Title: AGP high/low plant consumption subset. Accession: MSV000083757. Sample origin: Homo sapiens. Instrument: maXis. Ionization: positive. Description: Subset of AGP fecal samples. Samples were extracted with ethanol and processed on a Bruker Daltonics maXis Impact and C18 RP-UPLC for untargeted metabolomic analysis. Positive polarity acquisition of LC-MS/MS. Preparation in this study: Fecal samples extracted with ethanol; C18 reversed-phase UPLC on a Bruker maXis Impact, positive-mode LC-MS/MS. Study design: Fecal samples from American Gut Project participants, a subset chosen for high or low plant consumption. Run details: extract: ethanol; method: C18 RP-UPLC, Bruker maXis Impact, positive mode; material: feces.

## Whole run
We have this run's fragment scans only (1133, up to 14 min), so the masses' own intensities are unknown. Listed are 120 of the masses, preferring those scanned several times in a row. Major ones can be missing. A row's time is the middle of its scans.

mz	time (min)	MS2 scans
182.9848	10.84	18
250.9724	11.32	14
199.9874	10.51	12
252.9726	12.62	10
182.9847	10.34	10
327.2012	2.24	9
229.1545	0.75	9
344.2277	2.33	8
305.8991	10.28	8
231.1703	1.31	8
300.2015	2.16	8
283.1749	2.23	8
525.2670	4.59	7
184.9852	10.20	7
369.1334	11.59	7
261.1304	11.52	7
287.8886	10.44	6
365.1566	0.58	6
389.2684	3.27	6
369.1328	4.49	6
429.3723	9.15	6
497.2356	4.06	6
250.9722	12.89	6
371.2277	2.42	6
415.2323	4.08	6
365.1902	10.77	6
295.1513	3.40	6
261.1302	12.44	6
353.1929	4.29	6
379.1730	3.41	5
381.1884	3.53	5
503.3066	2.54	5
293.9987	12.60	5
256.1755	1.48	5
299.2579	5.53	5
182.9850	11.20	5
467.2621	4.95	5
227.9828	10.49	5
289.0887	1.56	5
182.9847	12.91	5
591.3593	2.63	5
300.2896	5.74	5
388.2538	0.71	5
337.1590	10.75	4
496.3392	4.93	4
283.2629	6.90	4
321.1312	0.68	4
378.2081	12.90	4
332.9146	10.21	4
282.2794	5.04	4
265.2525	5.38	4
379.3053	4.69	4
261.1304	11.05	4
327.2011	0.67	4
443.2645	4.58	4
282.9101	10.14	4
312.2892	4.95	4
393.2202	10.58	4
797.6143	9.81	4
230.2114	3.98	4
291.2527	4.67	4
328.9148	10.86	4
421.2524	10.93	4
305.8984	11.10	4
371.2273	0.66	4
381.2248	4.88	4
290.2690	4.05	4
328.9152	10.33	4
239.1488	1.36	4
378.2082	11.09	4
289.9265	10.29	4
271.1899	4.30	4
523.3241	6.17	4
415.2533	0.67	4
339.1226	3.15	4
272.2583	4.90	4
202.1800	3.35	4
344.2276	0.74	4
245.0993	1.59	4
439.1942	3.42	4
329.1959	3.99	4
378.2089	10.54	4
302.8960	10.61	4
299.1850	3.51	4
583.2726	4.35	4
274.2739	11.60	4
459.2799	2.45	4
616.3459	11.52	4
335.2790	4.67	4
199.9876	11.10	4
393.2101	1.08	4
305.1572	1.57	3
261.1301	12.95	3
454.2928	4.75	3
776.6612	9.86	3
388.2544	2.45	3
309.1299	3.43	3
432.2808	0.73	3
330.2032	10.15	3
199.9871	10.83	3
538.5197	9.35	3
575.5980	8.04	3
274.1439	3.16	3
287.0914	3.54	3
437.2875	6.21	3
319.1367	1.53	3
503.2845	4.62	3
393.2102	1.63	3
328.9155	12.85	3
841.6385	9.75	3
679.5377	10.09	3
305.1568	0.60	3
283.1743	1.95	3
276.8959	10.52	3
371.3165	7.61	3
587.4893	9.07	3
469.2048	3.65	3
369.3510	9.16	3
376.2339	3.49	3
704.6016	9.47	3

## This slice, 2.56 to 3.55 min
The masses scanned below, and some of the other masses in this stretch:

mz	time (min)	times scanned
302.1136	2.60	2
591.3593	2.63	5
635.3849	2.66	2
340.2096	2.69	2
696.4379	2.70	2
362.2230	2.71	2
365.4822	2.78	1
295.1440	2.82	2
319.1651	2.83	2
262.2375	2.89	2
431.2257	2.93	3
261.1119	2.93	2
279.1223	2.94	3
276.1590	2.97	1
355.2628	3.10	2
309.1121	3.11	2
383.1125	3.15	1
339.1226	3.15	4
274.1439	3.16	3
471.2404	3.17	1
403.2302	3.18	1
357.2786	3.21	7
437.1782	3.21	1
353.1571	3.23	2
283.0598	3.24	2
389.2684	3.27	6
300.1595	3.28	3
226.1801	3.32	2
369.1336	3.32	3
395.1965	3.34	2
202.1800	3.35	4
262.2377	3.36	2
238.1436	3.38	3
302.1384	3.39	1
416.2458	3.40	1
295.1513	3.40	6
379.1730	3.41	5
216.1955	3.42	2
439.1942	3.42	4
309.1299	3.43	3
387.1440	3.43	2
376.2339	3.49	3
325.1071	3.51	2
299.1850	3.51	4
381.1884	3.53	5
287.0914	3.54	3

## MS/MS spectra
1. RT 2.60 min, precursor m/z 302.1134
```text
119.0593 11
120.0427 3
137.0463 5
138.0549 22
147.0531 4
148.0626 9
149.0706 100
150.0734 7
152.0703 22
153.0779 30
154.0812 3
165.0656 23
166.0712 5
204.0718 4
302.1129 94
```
Tentatively Cc1ncc(CO)c(C=NNc2ccc(C(=O)O)cc2)c1O (C15H15N3O4, [M+H]+).
Peak assignments:
- 302.1129: C15H16N3O4+ (precursor)
- 165.0656: C8H9N2O2+
- 153.0779: C8H11NO2+•
- 152.0703: C8H10NO2+
- 149.0706: C8H9N2O+
- 138.0549: C7H8NO2+
- 119.0593: C7H7N2+
Ranked candidates for C15H15N3O4 [M+H]+:
- 0.53 Cc1ncc(CO)c(C=NNc2ccc(C(=O)O)cc2)c1O
- 0.06 Cc1ncc(CO)c(C=NN=Cc2ccc(O)c(O)c2)c1O
- 0.04 Cc1ncc(CO)c(C=NNC(=O)c2ccc(O)cc2)c1O
- 0.03 Cc1ncc(CO)c(C=NNc2cccc(C(=O)O)c2)c1O
- 0.34 something else

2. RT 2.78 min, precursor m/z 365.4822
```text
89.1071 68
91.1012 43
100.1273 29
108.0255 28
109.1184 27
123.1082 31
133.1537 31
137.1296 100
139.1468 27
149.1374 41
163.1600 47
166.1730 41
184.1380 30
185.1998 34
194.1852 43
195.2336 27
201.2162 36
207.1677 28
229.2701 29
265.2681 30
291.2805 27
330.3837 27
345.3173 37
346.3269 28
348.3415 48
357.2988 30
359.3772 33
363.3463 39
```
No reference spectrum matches. No formula scored well. Low-mass fragments fit 89.1071 C4H13N2+.

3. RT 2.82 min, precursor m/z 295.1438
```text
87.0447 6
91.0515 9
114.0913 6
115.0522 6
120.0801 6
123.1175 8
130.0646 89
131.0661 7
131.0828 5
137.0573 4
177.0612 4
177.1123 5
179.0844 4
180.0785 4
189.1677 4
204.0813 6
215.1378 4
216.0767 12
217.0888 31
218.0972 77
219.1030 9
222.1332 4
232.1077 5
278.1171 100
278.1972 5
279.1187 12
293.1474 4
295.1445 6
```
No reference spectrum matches. No formula scored well. Precursor loses NH3 to 278.1171. Low-mass fragments fit 130.0646 C9H8N+, 120.0801 C8H10N+, 114.0913 C6H12NO+. Possible markers: 130.0646 (indole methylene).

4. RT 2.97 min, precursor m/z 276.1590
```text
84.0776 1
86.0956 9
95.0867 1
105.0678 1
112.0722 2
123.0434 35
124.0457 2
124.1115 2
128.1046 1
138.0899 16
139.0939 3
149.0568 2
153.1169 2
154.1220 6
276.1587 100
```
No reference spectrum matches. No formula scored well. Low-mass fragments fit 154.1220 C9H16NO+, 123.0434 C7H7O2+, 86.0956 C5H12N+. Possible markers: 86.0956 (leucine or isoleucine immonium).

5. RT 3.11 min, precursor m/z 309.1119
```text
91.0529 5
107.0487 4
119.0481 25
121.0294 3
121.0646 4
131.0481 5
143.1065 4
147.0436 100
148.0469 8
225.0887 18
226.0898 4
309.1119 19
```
[M+H]+, C19H16O4, c1cc(O)ccc1C=CC(=O)CC(=O)C=Cc1ccc(O)cc1, Bisdemethoxycurcumin [level 2].
Peak assignments:
- 309.1119: C19H17O4+ (precursor)
- 147.0436: C9H7O2+ coumaroyl acylium
- 131.0481: C9H7O+
- 121.0646: C8H9O+ (*C=Cc1ccc(O)cc1)
- 119.0481: C8H7O+ (*C=Cc1ccc(O)cc1)
- 107.0487: C7H7O+
- 91.0529: C7H7+ benzyl/tropylium

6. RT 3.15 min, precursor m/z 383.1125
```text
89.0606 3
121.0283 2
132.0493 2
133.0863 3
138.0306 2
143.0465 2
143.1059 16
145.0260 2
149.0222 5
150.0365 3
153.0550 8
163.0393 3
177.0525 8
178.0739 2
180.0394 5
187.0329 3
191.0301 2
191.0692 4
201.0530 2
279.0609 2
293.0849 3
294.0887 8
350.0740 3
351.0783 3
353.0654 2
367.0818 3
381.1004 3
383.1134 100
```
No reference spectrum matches. No formula scored well. Low-mass fragments fit 143.1059 C8H15O2+.

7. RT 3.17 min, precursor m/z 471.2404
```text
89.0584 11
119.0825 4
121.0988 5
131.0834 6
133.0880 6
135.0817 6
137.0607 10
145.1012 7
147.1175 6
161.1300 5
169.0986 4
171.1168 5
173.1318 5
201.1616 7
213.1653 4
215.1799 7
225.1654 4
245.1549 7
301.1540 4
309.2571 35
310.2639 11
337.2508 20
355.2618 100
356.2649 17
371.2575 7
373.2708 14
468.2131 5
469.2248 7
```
C24H39O7S+; most likely C24H38O7S as [M+H]+. No structure assigned. Much of the strong signal is not assigned to this ion.

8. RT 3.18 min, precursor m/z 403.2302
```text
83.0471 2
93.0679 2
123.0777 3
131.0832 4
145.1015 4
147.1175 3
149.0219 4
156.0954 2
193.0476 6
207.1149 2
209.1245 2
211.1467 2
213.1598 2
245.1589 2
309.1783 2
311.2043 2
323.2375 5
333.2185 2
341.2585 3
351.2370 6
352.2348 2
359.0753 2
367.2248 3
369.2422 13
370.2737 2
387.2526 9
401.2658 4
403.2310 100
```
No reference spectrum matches. No formula scored well. Precursor loses H2S to 369.2422.

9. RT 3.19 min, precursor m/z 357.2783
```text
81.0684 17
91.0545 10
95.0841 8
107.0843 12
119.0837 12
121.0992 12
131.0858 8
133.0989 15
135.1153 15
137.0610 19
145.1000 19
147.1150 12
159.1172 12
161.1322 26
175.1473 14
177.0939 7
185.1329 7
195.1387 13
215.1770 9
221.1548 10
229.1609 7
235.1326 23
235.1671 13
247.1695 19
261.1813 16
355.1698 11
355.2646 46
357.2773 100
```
Composition C24H37O2+; not identified further.

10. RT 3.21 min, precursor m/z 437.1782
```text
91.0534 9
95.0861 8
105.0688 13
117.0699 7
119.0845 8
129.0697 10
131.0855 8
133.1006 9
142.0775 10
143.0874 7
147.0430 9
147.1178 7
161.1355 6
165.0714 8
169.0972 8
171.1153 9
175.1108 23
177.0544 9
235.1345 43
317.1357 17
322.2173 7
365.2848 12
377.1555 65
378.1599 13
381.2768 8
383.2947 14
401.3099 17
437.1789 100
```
Composition C20H30NaO9+; not identified further.
Peak assignments:
- 437.1789: C20H30NaO9+ (precursor)
- 377.1555: C18H26NaO7+ (loss of C2H4O2)
- 317.1357: C16H22NaO5+
- 177.0544: C10H9O3+
- 175.1108: C12H15O+
- 171.1153: C13H15+
- 147.0430: C9H7O2+
- 142.0775: C11H10+•
- 133.1006: C10H13+
- 131.0855: C10H11+
- 129.0697: C10H9+
- 119.0845: C9H11+
- 117.0699: C9H9+
- 105.0688: C8H9+
- 95.0861: C7H11+
- 91.0534: C7H7+

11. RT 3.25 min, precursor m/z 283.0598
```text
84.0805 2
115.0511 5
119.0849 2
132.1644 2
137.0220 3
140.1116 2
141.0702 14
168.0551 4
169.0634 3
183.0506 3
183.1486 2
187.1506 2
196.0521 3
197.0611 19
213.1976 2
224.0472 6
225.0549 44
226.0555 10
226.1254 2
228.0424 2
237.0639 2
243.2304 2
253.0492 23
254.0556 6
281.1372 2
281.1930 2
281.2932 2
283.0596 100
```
Composition C16H11O5+; not identified further.

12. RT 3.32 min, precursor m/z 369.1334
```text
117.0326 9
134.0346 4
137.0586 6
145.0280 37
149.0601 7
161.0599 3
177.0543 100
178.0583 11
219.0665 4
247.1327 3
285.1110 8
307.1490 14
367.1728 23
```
Likely curcumin, COc1cc(C=CC(=O)CC(=O)C=Cc2ccc(O)c(OC)c2)ccc1O (C21H20O6, [M+H]+).
Peak assignments:
- 285.1110: C17H17O4+ (loss of C4H4O2)
- 177.0543: C10H9O3+ feruloyl acylium
- 149.0601: C9H9O2+ (*C=Cc1ccc(O)c(OC)c1)
- 145.0280: C9H5O2+
- 137.0586: C8H9O2+
- 117.0326: C8H5O+
Ranked candidates for C21H20O6 [M+H]+:
- 0.82 curcumin, COc1cc(C=CC(=O)CC(=O)C=Cc2ccc(O)c(OC)c2)ccc1O
- 0.03 COc1ccc(C=CC(=O)CC(=O)C=Cc2cccc(O)c2OC)cc1O
- 0.15 something else

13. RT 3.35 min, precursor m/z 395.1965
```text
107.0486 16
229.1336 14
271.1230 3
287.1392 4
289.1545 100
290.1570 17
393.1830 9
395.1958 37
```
C23H27N2O4+; most likely C23H26N2O4 as [M+H]+. No structure assigned.
Peak assignments:
- 395.1958: C23H27N2O4+ (precursor)
- 289.1545: C16H21N2O3+
- 229.1336: C14H17N2O+
- 107.0486: C7H7O+

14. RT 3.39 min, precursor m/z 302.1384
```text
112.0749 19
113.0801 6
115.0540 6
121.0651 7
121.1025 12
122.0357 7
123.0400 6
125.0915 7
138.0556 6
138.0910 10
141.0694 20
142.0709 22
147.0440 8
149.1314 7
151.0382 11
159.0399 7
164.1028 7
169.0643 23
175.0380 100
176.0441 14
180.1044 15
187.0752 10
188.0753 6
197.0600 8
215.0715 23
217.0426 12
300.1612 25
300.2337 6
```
Composition C17H20NO4+; not identified further.
Peak assignments:
- 215.0715: C16H9N+•
- 187.0752: C12H11O2+
- 175.0380: C10H7O3+
- 169.0643: C12H9O+
- 151.0382: C8H7O3+
- 149.1314: C11H17+
- 147.0440: C9H7O2+
- 141.0694: C11H9+
- 138.0910: C8H12NO+
- 121.0651: C8H9O+
- 115.0540: C9H7+
- 112.0749: C6H10NO+
Ranked candidates for C17H19NO4 [M+H]+:
- 0.09 9-O-Demethylhomolycorine, COc1cc2c(cc1O)C(=O)OC1CC=C3CCN(C)C3C21
- 0.07 O=C(c1coc2ccc(O)c(CN3CCOCC3)c12)C1CC1
- 0.84 something else

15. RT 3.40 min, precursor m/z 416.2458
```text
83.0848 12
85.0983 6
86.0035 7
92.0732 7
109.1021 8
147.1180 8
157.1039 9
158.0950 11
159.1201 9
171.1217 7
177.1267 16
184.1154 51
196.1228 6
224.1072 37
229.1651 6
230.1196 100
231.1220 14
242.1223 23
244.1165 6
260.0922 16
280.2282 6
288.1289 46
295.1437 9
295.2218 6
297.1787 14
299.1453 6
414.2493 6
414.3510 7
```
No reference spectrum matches. No formula scored well. Low-mass fragments fit 83.0848 C6H11+.

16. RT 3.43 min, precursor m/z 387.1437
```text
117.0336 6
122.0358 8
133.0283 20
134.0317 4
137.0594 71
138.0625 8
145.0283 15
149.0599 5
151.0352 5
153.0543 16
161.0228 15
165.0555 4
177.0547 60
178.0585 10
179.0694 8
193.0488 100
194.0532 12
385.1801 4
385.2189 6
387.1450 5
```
C21H23O7+; most likely C21H22O7 as [M+H]+. No structure assigned.
Peak assignments:
- 387.1450: C21H23O7+ (precursor)
- 193.0488: C10H9O4+
- 179.0694: C10H11O3+
- 177.0547: C10H9O3+
- 161.0228: C9H5O3+
- 153.0543: C8H9O3+
- 149.0599: C9H9O2+
- 145.0283: C9H5O2+
- 137.0594: C8H9O2+
- 133.0283: C8H5O2+
- 117.0336: C8H5O+

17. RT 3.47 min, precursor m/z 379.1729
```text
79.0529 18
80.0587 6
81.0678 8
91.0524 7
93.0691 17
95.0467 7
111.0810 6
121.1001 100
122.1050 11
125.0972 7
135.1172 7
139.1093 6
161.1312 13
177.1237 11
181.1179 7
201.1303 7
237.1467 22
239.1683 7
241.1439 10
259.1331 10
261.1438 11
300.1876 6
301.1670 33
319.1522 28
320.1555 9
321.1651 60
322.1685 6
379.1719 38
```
C18H28NaO7+; most likely C18H28O7 as [M+Na]+. No structure assigned.
Peak assignments:
- 379.1719: C18H28NaO7+ (precursor)
- 321.1651: C16H26NaO5+ (loss of C2H2O2)
- 319.1522: C18H23O5+
- 237.1467: C14H21O3+
- 177.1237: C10H18NaO+
- 161.1312: C12H17+
- 139.1093: C7H16NaO+
- 135.1172: C10H15+
- 121.1001: C9H13+
- 111.0810: C7H11O+
- 95.0467: C4H8NaO+
- 93.0691: C7H9+

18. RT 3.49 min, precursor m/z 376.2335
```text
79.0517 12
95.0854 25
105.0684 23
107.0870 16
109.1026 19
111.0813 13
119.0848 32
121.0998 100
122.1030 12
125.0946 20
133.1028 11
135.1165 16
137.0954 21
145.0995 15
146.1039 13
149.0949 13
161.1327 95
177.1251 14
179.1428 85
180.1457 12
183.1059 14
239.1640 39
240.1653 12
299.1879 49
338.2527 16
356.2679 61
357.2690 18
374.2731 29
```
C18H34NO7+; most likely C18H30O7 as [M+NH4]+. No structure assigned. This scan alone may not settle the call.
Peak assignments:
- 239.1640: C14H23O3+
- 179.1428: C12H19O+
- 161.1327: C12H17+
- 149.0949: C10H13O+
- 137.0954: C9H13O+
- 135.1165: C10H15+
- 121.0998: C9H13+
- 119.0848: C9H11+
- 95.0854: C7H11+

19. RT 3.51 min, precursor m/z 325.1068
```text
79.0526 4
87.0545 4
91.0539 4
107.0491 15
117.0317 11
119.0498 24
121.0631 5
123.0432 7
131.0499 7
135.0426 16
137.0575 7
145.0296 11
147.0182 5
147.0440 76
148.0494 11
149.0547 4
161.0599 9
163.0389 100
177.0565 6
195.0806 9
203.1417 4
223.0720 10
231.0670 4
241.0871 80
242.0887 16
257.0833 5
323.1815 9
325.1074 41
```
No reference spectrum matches. No formula scored well. Low-mass fragments fit 123.0432 C7H7O2+, 107.0491 C7H7O+.

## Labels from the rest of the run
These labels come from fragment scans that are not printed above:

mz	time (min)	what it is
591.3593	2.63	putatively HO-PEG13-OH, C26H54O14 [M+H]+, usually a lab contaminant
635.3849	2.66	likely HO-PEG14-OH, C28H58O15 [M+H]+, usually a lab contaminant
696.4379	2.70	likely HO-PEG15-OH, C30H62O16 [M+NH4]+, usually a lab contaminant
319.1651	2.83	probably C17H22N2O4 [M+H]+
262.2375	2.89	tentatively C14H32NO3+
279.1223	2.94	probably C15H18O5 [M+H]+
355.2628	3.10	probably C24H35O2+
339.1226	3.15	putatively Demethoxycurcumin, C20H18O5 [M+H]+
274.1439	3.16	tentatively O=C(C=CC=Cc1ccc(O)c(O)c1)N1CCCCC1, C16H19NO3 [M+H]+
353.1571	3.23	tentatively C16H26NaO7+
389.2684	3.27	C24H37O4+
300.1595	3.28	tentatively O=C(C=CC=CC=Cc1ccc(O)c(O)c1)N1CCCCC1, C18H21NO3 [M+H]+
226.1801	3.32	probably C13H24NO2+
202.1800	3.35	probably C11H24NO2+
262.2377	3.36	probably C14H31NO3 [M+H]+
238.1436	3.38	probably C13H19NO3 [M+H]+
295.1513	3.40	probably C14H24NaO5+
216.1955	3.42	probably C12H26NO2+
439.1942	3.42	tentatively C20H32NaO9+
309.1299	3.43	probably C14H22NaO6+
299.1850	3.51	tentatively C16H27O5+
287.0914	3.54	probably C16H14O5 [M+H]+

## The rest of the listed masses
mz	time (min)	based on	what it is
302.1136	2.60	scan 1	tentatively Cc1ncc(CO)c(C=NNc2ccc(C(=O)O)cc2)c1O, C15H15N3O4 [M+H]+
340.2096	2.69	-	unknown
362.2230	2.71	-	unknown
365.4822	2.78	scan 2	unknown
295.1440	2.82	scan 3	unknown
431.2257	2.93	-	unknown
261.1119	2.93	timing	probably [M+H-H2O]+ of the molecule that gives 279.1223 (C15H18O5)
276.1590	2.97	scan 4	unknown
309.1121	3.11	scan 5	putatively Bisdemethoxycurcumin, C19H16O4 [M+H]+
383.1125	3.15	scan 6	unknown
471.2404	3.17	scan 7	probably C24H38O7S [M+H]+ (the spectrum may be mixed)
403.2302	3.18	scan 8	unknown
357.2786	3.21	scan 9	probably C24H37O2+
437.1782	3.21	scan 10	C20H30NaO9+
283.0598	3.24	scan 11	probably C16H11O5+
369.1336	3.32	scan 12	likely curcumin, C21H20O6 [M+H]+
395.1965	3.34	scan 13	probably C23H26N2O4 [M+H]+
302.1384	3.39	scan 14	C17H20NO4+
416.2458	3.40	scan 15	unknown
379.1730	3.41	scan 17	probably C18H28O7 [M+Na]+
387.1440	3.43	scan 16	probably C21H22O7 [M+H]+
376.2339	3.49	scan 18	probably C18H30O7 [M+NH4]+
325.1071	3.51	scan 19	unknown
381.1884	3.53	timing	probably [M+Na]+ of the molecule that gives 376.2339 (C18H30O7)

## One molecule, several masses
- At 2.94 min, 2 masses probably come from one molecule, C15H18O5: 279.1223 [M+H]+ and 261.1119 [M+H-H2O]+.
- At 3.49 min, 2 masses probably come from one molecule, C18H30O7: 376.2339 [M+NH4]+ and 381.1884 [M+Na]+.